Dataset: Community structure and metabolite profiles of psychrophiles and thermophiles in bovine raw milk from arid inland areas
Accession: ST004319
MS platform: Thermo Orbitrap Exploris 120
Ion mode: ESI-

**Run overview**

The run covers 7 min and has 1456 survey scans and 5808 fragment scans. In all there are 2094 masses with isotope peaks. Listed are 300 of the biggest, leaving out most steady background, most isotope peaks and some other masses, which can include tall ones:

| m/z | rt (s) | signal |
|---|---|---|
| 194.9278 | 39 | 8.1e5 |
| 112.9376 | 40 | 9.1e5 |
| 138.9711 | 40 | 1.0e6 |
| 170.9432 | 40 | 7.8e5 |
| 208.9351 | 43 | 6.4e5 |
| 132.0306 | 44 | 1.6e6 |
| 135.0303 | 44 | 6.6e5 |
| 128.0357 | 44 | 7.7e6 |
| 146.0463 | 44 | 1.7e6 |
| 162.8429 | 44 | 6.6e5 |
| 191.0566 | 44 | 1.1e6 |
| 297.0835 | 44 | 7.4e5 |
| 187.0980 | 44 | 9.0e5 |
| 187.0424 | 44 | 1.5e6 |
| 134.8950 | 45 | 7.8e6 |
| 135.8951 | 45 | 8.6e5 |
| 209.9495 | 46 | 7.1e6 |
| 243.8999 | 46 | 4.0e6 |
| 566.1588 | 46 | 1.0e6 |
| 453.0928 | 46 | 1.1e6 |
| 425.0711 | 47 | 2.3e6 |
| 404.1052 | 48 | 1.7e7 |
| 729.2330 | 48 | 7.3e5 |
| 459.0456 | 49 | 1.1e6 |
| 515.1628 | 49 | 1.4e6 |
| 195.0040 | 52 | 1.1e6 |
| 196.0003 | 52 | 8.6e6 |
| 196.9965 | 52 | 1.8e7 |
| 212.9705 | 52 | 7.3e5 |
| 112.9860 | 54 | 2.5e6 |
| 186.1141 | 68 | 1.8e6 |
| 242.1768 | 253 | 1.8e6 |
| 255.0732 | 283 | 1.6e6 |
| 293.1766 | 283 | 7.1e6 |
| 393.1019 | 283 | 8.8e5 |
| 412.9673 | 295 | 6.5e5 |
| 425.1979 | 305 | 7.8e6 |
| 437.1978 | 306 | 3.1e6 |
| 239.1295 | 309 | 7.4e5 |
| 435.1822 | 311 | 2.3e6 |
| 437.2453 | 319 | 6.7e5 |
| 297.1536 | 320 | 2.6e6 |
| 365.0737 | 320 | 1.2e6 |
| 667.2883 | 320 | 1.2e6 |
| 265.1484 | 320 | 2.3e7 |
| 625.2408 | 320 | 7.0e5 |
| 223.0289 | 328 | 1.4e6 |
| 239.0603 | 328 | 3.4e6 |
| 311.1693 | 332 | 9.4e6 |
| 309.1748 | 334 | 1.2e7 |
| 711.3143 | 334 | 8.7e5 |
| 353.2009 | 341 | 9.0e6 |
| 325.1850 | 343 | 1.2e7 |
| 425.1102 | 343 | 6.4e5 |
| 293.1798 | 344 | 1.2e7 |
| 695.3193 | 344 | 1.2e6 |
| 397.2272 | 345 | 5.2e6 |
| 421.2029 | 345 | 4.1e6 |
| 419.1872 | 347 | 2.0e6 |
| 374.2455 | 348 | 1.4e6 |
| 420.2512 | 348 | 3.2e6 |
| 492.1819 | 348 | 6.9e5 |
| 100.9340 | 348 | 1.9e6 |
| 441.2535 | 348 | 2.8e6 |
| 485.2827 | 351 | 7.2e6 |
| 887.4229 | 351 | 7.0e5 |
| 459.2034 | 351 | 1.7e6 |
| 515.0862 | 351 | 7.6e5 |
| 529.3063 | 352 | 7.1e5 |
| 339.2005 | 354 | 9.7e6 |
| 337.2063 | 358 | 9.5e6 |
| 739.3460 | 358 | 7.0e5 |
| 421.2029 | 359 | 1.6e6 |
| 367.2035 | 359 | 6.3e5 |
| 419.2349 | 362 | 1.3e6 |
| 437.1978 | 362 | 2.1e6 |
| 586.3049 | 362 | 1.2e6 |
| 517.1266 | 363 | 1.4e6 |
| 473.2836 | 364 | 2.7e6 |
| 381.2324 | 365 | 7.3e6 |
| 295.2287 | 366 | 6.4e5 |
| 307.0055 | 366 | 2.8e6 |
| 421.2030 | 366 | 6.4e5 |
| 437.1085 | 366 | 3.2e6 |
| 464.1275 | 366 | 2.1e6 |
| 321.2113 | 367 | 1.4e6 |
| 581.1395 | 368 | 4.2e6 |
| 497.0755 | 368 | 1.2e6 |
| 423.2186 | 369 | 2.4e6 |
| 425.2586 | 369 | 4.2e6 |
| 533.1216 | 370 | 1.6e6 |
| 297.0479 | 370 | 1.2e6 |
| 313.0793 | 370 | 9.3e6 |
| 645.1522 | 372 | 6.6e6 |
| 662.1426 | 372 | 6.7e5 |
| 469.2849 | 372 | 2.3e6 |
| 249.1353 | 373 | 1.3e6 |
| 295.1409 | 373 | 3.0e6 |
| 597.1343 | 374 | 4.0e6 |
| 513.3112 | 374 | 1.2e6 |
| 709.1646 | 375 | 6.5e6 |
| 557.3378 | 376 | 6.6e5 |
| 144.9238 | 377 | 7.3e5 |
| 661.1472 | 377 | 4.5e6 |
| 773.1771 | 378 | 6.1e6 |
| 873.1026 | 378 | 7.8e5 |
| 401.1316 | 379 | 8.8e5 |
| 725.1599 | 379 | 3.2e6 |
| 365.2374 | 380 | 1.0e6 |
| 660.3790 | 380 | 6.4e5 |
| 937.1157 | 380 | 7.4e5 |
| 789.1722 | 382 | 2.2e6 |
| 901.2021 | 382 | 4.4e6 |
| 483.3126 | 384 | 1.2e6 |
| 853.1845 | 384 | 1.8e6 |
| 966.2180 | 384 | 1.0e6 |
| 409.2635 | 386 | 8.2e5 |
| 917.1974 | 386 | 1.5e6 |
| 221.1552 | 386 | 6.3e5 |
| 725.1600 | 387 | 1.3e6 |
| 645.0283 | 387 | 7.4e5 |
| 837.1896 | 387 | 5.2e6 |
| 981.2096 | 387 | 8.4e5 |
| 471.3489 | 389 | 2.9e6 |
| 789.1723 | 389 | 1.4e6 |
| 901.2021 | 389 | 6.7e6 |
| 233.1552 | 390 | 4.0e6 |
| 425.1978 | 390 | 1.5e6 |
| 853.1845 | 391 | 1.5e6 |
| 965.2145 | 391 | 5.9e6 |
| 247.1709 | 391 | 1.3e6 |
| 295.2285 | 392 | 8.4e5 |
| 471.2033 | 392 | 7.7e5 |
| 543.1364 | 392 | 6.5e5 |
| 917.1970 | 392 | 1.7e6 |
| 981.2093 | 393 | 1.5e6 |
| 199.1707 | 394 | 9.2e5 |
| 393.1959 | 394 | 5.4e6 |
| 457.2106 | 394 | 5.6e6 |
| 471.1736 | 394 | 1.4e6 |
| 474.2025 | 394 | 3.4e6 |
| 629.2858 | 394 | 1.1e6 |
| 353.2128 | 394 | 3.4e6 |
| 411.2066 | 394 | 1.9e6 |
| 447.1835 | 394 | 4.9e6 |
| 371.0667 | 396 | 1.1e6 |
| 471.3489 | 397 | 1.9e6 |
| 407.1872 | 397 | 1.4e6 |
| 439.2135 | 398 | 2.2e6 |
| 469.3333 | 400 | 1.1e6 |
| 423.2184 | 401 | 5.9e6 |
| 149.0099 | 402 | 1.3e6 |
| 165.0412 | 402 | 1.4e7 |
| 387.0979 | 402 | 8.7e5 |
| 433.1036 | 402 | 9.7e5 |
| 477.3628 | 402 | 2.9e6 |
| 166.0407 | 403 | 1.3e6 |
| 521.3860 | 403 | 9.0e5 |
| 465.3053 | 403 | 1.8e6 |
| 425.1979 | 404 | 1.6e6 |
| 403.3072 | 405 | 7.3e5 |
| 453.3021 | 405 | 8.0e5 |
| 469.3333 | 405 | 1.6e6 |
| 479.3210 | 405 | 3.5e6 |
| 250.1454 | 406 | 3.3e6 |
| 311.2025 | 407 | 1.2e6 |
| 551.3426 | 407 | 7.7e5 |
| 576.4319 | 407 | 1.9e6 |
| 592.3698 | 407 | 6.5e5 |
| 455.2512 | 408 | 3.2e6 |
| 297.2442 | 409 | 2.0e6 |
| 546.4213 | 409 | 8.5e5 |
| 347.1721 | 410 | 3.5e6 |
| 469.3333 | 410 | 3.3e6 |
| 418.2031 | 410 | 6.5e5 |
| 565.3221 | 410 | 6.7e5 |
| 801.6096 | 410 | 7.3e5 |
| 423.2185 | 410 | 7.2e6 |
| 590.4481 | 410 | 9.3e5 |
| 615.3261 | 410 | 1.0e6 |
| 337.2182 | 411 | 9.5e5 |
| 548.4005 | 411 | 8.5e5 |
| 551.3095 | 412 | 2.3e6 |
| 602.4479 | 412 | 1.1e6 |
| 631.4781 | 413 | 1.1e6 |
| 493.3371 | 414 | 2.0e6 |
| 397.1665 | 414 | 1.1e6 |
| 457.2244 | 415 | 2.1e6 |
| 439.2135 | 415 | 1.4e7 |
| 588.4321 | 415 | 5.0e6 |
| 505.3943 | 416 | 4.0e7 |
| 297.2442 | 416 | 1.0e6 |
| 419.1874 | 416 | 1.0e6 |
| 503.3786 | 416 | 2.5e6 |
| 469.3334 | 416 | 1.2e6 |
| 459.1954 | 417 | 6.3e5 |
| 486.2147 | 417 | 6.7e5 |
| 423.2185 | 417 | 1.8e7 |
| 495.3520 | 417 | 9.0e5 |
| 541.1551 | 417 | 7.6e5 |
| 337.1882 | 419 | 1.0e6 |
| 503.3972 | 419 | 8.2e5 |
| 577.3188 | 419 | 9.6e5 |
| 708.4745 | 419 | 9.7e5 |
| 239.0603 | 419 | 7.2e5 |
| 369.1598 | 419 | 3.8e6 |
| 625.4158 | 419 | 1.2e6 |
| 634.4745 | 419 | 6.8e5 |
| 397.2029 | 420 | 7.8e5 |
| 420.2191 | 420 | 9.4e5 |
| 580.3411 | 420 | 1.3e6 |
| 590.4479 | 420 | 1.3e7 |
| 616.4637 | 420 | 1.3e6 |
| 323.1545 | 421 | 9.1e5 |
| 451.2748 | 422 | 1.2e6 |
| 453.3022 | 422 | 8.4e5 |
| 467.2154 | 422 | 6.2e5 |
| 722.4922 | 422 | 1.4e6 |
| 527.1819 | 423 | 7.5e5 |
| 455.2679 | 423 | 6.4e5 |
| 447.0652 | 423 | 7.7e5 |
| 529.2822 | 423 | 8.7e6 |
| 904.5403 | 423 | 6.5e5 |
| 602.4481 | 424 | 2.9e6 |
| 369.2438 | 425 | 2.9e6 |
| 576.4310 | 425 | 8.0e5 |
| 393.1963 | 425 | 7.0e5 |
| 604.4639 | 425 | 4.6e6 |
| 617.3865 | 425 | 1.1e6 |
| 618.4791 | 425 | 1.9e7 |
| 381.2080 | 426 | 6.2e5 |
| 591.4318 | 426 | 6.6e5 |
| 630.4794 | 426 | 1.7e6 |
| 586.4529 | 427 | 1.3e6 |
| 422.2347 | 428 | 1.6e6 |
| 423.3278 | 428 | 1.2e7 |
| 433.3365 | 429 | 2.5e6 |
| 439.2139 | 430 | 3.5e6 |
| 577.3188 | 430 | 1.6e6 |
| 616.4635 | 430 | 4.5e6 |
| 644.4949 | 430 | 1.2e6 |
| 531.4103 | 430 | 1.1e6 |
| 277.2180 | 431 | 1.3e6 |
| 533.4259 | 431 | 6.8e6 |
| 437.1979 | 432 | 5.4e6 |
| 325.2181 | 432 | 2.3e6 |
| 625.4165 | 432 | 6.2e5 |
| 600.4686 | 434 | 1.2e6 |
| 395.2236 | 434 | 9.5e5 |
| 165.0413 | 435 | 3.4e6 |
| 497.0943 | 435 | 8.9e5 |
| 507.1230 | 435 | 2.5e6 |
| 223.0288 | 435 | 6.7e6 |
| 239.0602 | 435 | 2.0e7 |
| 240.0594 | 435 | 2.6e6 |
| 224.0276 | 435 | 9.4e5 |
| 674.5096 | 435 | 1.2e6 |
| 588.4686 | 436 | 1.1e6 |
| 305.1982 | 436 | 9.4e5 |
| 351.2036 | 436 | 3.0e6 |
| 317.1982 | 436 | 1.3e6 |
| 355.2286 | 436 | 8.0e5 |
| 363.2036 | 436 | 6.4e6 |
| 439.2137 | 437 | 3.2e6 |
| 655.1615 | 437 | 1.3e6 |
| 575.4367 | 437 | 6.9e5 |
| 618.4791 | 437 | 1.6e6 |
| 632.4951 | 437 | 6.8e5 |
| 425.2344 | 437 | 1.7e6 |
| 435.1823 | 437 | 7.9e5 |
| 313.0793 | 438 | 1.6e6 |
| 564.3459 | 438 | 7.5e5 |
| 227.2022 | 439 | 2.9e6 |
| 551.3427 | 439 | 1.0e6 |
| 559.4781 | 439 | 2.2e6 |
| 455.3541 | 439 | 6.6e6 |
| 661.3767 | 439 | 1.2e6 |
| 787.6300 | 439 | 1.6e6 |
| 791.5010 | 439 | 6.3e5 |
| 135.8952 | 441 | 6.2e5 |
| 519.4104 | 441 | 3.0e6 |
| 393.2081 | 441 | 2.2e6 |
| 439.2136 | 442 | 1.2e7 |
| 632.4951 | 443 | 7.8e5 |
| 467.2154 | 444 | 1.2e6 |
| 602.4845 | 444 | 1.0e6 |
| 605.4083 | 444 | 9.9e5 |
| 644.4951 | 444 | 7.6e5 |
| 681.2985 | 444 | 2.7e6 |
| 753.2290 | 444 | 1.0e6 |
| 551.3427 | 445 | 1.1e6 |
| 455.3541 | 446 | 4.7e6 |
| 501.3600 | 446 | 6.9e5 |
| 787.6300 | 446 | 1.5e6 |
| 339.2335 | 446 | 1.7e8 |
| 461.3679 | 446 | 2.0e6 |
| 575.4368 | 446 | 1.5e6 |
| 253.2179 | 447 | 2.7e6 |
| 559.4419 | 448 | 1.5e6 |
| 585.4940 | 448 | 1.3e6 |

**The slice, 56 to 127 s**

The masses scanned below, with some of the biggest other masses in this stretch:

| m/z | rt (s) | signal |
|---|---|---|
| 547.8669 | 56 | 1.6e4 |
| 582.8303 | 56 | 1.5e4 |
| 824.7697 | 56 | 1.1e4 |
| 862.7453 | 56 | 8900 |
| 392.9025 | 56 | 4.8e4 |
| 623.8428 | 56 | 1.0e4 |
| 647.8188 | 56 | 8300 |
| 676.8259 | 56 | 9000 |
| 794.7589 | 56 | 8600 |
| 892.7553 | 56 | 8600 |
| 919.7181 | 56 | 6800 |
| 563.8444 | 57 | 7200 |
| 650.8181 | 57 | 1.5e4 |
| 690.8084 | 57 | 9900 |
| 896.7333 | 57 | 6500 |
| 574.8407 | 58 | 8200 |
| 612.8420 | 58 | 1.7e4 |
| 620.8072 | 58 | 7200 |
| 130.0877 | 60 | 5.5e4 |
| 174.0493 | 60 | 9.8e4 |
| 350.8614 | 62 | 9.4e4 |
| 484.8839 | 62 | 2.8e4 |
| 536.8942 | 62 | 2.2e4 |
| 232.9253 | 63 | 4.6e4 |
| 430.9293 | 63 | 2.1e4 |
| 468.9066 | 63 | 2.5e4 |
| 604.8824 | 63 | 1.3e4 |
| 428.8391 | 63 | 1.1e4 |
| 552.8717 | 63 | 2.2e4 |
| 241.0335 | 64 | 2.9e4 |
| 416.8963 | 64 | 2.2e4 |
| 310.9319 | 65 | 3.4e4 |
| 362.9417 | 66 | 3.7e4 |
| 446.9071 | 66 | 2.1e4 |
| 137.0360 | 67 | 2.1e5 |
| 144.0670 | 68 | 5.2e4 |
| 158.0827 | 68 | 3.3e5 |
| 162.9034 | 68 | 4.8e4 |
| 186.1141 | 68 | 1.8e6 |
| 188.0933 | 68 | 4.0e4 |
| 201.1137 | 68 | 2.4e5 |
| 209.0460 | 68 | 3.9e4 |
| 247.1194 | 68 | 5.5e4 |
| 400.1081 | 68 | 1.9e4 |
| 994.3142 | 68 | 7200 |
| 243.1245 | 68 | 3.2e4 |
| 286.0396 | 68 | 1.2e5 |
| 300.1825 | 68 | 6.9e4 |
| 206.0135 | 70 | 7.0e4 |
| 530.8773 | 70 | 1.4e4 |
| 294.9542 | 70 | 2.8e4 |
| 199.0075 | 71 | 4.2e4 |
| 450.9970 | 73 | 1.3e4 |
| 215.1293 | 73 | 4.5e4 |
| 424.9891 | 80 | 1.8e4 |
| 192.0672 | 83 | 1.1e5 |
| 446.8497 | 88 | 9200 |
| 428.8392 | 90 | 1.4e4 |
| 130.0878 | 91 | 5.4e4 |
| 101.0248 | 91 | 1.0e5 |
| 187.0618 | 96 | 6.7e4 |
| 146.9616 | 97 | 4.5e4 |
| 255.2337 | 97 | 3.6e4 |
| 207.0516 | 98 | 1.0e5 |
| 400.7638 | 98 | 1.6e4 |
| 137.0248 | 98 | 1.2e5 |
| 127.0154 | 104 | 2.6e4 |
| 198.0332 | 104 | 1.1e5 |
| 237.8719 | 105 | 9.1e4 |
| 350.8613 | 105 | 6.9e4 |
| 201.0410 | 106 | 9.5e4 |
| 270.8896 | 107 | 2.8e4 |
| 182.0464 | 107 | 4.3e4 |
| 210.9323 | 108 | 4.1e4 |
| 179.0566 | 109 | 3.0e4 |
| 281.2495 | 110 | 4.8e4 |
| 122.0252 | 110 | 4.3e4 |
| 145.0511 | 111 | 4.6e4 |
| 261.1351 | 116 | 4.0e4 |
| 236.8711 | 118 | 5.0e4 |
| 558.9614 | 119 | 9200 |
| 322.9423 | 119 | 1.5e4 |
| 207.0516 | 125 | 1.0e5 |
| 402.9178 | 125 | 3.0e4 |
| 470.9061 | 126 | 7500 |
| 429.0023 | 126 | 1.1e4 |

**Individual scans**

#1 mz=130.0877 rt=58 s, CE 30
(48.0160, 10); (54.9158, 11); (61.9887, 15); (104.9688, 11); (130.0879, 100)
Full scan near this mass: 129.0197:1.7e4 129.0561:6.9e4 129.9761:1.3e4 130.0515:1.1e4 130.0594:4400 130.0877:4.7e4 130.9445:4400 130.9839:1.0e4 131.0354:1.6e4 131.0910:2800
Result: The ion is C6H12NO2-.

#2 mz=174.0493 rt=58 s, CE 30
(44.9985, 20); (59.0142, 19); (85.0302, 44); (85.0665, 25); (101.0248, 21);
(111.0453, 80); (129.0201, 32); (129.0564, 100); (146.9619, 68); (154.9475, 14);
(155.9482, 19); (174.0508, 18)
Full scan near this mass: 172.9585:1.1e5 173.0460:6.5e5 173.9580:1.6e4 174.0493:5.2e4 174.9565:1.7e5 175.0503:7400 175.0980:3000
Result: Likely formula C7H10O5 ([M-H]-, ion C7H9O5-). What was isolated is the M+1 isotope of that ion. Estimated probability 0.92.

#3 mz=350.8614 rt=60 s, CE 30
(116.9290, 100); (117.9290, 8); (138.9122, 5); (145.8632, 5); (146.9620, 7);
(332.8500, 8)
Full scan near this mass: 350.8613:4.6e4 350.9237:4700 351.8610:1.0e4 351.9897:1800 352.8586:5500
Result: Likely inorganic or metal-containing ion. Estimated probability 0.80.

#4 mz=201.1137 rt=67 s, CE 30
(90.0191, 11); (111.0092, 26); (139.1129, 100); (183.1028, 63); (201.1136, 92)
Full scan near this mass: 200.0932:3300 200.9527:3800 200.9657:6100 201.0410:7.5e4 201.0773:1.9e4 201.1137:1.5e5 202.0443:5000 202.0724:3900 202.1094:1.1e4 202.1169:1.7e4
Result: Tentatively Sebacic acid, O=C(O)CCCCCCCCC(=O)O (C10H18O4, [M-H]-). Estimated probability 0.51.
Peaks:
  139.1129: C9H15O-
  183.1028: C10H15O3-
  201.1136: C10H17O4- precursor
Possible structures for C10H18O4 [M-H]- (probability):
  Sebacic acid, O=C(O)CCCCCCCCC(=O)O 0.51
  something else 0.49

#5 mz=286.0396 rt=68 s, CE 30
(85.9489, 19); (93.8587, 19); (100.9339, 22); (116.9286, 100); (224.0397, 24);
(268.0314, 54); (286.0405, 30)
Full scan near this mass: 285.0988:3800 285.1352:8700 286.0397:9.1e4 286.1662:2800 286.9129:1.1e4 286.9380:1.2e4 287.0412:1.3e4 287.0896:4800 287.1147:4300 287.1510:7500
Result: Likely inorganic or metal-containing ion. Estimated probability 0.65.

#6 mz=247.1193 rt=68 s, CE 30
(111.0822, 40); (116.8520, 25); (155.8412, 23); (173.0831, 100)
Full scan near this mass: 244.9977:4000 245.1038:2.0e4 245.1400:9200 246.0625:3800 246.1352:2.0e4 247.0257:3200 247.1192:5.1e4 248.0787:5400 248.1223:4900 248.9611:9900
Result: Comes out with scan 4, and the two masses fit one molecule, C10H18O4, as [M-H]- there and [M+HCOO]- here. So this ion is probably C11H19O6-.
Peaks:
  111.0822: C7H11O-
  173.0831: C8H13O4-

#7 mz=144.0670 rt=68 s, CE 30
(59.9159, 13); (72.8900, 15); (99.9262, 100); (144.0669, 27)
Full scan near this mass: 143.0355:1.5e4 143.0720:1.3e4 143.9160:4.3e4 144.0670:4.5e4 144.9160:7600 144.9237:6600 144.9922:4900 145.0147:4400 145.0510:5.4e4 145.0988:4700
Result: The ion is C6H10NO3-. Much of the strong signal is not assigned to this ion. The spectrum may be mixed.

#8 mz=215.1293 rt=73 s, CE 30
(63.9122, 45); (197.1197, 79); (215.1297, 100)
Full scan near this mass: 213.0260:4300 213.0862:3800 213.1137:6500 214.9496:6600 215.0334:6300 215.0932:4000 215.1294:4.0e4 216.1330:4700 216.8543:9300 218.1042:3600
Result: Likely formula C11H20O4 ([M-H]-, ion C11H19O4-). A better scan would help confirm this. Estimated probability 0.91.
Peaks:
  197.1197: C11H17O3-
  215.1297: C11H19O4- precursor
Possible structures for C11H20O4 [M-H]- (probability):
  Undecanedioic acid, O=C(O)CCCCCCCCCC(=O)O 0.44
  something else 0.56

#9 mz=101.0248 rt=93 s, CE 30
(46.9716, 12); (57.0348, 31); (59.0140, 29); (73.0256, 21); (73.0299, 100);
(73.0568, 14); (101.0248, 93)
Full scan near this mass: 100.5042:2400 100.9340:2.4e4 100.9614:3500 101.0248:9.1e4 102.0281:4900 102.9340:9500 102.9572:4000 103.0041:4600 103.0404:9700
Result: Likely formula C4H6O3 ([M-H]-, ion C4H5O3-). Estimated probability 0.97.
Peaks:
  57.0348: C3H5O-
  59.0140: C2H3O2-
  73.0299: C3H5O2-
  101.0248: C4H5O3- precursor
Possible structures for C4H6O3 [M-H]- (probability):
  Acetic anhydride, CC(=O)OC(C)=O 0.17
  Methyl pyruvate, COC(=O)C(C)=O 0.14
  3-ethyl-3-hydroxyoxiran-2-one, CCC1(O)OC1=O 0.05
  2-Oxobutyric acid, CCC(=O)C(=O)O 0.05
  1-hydroxybutane-2,3-dione, CC(=O)C(=O)CO (in silico) 0.03
  something else 0.56

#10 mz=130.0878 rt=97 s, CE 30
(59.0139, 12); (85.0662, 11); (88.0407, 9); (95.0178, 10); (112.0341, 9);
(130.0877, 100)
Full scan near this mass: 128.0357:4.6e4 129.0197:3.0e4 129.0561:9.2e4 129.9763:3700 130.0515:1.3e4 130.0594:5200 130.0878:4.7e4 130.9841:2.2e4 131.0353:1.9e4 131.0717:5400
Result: Likely formula C6H13NO2 ([M-H]-, ion C6H12NO2-). Estimated probability 0.91.
Peaks:
  59.0139: C2H3O2-
  85.0662: C5H9O-
  88.0407: C3H6NO2-
  130.0877: C6H12NO2- precursor
Possible structures for C6H13NO2 [M-H]- (probability):
  beta-Homovaline, CC(C)C(N)CC(=O)O 0.07
  3-Aminocaproic acid, CCCC(N)CC(=O)O 0.05
  something else 0.88

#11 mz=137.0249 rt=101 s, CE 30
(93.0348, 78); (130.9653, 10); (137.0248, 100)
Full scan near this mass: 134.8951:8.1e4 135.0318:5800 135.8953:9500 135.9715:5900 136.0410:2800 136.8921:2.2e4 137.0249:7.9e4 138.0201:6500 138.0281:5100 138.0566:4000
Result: Likely formula C7H6O3 ([M-H]-, ion C7H5O3-). A better scan would help confirm this. Estimated probability 0.88.
Peaks:
  93.0348: C6H5O-
  137.0248: C7H5O3- precursor
Possible structures for C7H6O3 [M-H]- (probability):
  Salicylic acid, O=C(O)c1ccccc1O 0.33
  4-Hydroxybenzoic acid, O=C(O)c1ccc(O)cc1 0.04
  something else 0.63

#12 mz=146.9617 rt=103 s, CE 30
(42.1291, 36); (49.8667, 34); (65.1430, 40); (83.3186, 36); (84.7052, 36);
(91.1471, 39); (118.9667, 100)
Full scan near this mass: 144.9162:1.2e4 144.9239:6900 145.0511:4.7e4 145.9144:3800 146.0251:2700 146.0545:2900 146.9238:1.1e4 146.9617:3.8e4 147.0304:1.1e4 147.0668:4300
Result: Likely inorganic or metal-containing ion. A better scan would help confirm this. Estimated probability 0.77.

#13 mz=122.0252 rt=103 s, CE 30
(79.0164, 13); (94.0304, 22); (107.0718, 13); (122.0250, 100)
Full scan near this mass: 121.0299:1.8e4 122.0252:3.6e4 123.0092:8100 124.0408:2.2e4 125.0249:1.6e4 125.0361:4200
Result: Likely formula C6H5NO2 ([M-H]-, ion C6H4NO2-).

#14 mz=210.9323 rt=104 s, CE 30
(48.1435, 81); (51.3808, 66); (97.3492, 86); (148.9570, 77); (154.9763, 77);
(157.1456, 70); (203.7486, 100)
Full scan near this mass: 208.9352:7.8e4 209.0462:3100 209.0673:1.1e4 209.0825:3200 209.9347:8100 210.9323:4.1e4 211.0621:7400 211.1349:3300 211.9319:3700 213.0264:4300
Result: Tentative composition C5H3Cl2N2OS-. What was isolated is the M+2 isotope of that ion.

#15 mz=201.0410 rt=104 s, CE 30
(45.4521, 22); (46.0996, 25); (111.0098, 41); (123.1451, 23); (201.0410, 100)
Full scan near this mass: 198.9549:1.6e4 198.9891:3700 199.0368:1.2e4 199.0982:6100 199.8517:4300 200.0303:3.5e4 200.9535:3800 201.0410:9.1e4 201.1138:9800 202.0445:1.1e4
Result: The ion is C8H9O6-. A better scan would help confirm this.

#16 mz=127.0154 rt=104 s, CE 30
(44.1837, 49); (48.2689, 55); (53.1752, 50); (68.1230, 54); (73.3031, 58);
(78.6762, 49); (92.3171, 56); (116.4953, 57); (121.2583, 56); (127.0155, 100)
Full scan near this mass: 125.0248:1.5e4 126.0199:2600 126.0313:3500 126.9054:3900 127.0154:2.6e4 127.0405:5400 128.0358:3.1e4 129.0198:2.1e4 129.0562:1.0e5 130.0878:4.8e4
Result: The ion is C4H3N2O3-. A better scan would help confirm this. Much of the strong signal is not assigned to this ion.

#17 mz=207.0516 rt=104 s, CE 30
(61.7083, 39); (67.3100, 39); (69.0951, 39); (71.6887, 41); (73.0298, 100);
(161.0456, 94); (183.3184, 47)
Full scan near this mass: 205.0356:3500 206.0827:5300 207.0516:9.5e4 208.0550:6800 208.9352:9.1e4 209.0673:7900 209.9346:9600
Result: The ion is C7H11O7-. Much of the strong signal is not assigned to this ion.

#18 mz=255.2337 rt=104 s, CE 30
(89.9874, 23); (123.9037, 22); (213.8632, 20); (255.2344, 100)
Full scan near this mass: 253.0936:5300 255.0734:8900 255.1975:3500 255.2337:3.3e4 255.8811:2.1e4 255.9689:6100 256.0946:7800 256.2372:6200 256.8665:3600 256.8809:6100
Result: Tentative composition C16H31O2-. The spectrum may be mixed.

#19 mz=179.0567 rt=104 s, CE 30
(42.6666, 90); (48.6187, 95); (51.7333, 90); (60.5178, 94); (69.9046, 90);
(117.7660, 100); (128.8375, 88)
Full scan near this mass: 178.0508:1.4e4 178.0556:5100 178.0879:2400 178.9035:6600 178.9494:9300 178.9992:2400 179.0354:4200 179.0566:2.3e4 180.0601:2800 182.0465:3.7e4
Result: Tentative composition C6H11O6-. A better scan would help confirm this. Much of the strong signal is not assigned to this ion.

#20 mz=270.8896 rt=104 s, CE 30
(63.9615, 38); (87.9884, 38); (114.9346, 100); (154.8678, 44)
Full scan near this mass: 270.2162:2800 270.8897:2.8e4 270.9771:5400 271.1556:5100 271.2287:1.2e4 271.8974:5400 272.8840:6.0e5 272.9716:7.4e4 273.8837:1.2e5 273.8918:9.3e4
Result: Likely inorganic or metal-containing ion. Estimated probability 0.65.

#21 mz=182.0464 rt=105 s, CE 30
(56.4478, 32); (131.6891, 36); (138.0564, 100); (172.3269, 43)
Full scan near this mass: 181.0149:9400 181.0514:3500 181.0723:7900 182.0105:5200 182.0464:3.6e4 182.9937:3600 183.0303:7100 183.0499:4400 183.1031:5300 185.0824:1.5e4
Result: The ion is C8H8NO4-. A better scan would help confirm this. Much of the strong signal is not assigned to this ion.

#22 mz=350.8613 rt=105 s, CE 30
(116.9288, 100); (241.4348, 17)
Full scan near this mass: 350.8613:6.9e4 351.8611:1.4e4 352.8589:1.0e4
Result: Likely inorganic or metal-containing ion. A better scan would help confirm this. Estimated probability 0.78.

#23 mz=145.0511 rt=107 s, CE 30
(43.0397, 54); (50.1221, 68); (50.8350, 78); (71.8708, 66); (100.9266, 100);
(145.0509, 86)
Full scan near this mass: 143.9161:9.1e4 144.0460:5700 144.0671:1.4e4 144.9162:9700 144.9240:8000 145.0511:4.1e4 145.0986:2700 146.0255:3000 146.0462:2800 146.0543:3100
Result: Tentative composition C6H9O4-. Much of the strong signal is not assigned to this ion.

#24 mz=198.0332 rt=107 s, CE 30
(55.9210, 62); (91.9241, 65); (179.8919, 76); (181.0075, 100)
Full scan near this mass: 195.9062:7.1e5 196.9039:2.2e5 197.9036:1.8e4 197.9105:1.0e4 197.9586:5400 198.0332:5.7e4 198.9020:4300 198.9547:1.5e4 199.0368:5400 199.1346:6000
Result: [M-H]- of C9H10ClNO2; a weak lead is Fenclonine, NC(Cc1ccc(Cl)cc1)C(=O)O or something close to it.

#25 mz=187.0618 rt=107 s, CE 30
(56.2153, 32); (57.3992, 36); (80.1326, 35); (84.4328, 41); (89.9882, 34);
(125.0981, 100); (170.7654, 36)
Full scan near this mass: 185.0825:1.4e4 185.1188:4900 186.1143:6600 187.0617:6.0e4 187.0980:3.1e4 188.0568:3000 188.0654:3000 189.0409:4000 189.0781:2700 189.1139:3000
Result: The ion is C8H11O5-. A better scan would help confirm this. Much of the strong signal is not assigned to this ion.

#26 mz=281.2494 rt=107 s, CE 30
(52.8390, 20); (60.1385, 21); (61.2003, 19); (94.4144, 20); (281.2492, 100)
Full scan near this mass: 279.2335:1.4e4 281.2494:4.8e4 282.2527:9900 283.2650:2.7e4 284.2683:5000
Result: The ion is C18H33O2-. A better scan would help confirm this.

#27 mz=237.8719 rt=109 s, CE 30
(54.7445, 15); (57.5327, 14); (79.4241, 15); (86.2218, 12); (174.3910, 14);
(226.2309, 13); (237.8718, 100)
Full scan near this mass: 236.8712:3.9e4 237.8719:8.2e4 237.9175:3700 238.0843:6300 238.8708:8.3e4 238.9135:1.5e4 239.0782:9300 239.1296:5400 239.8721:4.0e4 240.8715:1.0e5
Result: Likely inorganic or metal-containing ion. A better scan would help confirm this. Estimated probability 0.78.

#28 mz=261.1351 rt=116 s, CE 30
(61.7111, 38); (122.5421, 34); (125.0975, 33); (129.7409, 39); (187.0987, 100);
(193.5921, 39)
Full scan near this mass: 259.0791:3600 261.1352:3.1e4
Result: The ion is C12H21O6-. Much of the strong signal is not assigned to this ion.

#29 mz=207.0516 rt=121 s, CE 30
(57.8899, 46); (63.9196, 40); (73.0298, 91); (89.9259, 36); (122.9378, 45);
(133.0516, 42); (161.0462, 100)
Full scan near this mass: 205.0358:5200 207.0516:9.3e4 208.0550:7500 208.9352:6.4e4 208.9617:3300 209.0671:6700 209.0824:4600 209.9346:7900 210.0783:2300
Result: The ion is C7H11O7-. Estimated probability 1.00.
Peaks:
  73.0298: C3H5O2-
  133.0516: C5H9O4-
  161.0462: C6H9O5-

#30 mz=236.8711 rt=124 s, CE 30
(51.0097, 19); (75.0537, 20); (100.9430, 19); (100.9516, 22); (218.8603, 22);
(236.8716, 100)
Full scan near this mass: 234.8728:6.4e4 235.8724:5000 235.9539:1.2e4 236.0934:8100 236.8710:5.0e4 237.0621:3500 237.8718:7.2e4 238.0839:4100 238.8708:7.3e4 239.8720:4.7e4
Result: Likely inorganic or metal-containing ion. Estimated probability 0.65.

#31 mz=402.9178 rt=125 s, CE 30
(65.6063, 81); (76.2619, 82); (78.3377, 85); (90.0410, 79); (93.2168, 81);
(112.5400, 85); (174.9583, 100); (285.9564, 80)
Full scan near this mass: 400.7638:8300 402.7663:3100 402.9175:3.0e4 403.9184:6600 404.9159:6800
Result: Likely inorganic or metal-containing ion. A better scan would help confirm this. Estimated probability 0.78.

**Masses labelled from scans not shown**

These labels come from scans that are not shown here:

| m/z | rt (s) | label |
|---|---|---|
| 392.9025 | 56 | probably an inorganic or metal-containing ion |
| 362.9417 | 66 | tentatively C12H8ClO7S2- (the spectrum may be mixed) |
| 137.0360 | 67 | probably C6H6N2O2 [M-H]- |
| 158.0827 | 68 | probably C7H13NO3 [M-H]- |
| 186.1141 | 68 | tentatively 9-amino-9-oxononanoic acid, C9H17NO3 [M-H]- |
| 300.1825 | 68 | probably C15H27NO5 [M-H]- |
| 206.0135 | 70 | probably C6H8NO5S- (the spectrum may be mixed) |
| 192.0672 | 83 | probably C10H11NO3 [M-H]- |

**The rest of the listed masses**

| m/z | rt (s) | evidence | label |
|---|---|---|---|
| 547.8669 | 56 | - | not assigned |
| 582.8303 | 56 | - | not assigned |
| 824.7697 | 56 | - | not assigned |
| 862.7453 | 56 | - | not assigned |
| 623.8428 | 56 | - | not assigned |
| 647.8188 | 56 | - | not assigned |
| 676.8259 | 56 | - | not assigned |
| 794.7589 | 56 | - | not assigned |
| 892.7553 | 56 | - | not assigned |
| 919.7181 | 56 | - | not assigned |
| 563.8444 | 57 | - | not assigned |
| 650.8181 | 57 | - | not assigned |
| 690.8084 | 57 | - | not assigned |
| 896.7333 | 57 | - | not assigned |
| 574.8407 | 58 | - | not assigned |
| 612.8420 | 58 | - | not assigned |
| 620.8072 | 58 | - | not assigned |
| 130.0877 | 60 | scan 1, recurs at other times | probably C6H12NO2- (perhaps background, or a peak's tail) |
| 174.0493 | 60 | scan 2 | perhaps an isotope peak of C7H9O5- |
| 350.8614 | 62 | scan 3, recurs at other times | probably an inorganic or metal-containing ion (perhaps background, or a peak's tail) |
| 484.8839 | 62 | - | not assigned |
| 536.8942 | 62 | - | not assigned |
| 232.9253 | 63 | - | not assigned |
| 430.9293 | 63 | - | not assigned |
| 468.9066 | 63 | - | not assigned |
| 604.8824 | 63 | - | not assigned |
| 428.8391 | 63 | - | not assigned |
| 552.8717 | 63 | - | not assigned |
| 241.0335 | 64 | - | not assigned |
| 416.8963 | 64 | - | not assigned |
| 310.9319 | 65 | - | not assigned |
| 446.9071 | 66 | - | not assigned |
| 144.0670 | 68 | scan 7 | probably C6H10NO3- (the spectrum may be mixed) |
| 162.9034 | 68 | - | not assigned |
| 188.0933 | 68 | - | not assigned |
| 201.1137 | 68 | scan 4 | tentatively Sebacic acid, C10H18O4 [M-H]- |
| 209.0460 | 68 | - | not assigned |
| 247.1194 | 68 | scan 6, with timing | probably [M+HCOO]- of the molecule that gives 201.1137 (tentatively Sebacic acid) |
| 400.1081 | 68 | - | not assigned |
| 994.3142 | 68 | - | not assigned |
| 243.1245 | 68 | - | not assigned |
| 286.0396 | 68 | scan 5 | probably an inorganic or metal-containing ion |
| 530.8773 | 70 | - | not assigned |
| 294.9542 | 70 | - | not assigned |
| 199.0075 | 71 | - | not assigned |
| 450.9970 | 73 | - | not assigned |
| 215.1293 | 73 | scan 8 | probably C11H20O4 [M-H]- |
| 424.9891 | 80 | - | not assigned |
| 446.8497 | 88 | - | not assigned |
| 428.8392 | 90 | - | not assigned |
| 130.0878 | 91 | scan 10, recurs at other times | probably C6H13NO2 [M-H]- (perhaps background, or a peak's tail) |
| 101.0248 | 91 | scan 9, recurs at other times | probably C4H6O3 [M-H]- (perhaps background, or a peak's tail) |
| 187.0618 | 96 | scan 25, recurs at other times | probably C8H11O5- (the spectrum may be mixed) (perhaps background, or a peak's tail) |
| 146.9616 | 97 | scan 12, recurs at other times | probably an inorganic or metal-containing ion (perhaps background, or a peak's tail) |
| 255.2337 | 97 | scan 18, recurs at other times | tentatively C16H31O2- (the spectrum may be mixed) (perhaps background, or a peak's tail) |
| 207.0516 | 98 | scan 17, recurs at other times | probably C7H11O7- (the spectrum may be mixed) (perhaps background, or a peak's tail) |
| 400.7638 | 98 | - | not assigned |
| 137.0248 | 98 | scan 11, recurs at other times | probably C7H6O3 [M-H]- (perhaps background, or a peak's tail) |
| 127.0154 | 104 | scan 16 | probably C4H3N2O3- (the spectrum may be mixed) |
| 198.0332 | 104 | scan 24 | tentatively Fenclonine or an isomer, C9H10ClNO2 [M-H]-, often an added standard |
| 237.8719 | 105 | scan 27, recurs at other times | probably an inorganic or metal-containing ion (perhaps background, or a peak's tail) |
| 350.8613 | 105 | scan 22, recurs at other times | probably an inorganic or metal-containing ion (perhaps background, or a peak's tail) |
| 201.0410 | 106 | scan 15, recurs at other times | probably C8H9O6- (perhaps background, or a peak's tail) |
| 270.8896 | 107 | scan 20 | probably an inorganic or metal-containing ion |
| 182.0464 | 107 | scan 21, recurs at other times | probably C8H8NO4- (the spectrum may be mixed) (perhaps background, or a peak's tail) |
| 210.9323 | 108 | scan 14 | perhaps an isotope peak of C5H3Cl2N2OS- |
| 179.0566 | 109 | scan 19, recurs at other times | tentatively C6H11O6- (the spectrum may be mixed) (perhaps background, or a peak's tail) |
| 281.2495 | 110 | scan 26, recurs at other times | probably C18H33O2- (perhaps background, or a peak's tail) |
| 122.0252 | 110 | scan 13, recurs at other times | probably C6H5NO2 [M-H]- (perhaps background, or a peak's tail) |
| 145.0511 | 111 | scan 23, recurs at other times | tentatively C6H9O4- (the spectrum may be mixed) (perhaps background, or a peak's tail) |
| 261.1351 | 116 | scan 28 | probably C12H21O6- (the spectrum may be mixed) |
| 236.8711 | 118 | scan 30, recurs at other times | probably an inorganic or metal-containing ion (perhaps background, or a peak's tail) |
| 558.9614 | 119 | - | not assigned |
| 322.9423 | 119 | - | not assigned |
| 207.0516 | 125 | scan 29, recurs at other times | C7H11O7- (perhaps background, or a peak's tail) |
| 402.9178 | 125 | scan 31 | probably an inorganic or metal-containing ion |
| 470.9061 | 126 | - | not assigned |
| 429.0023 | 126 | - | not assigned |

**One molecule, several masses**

- At 68 s, 2 masses probably come from one molecule, tentatively Sebacic acid (C10H18O4): 201.1137 [M-H]- and 247.1194 [M+HCOO]-.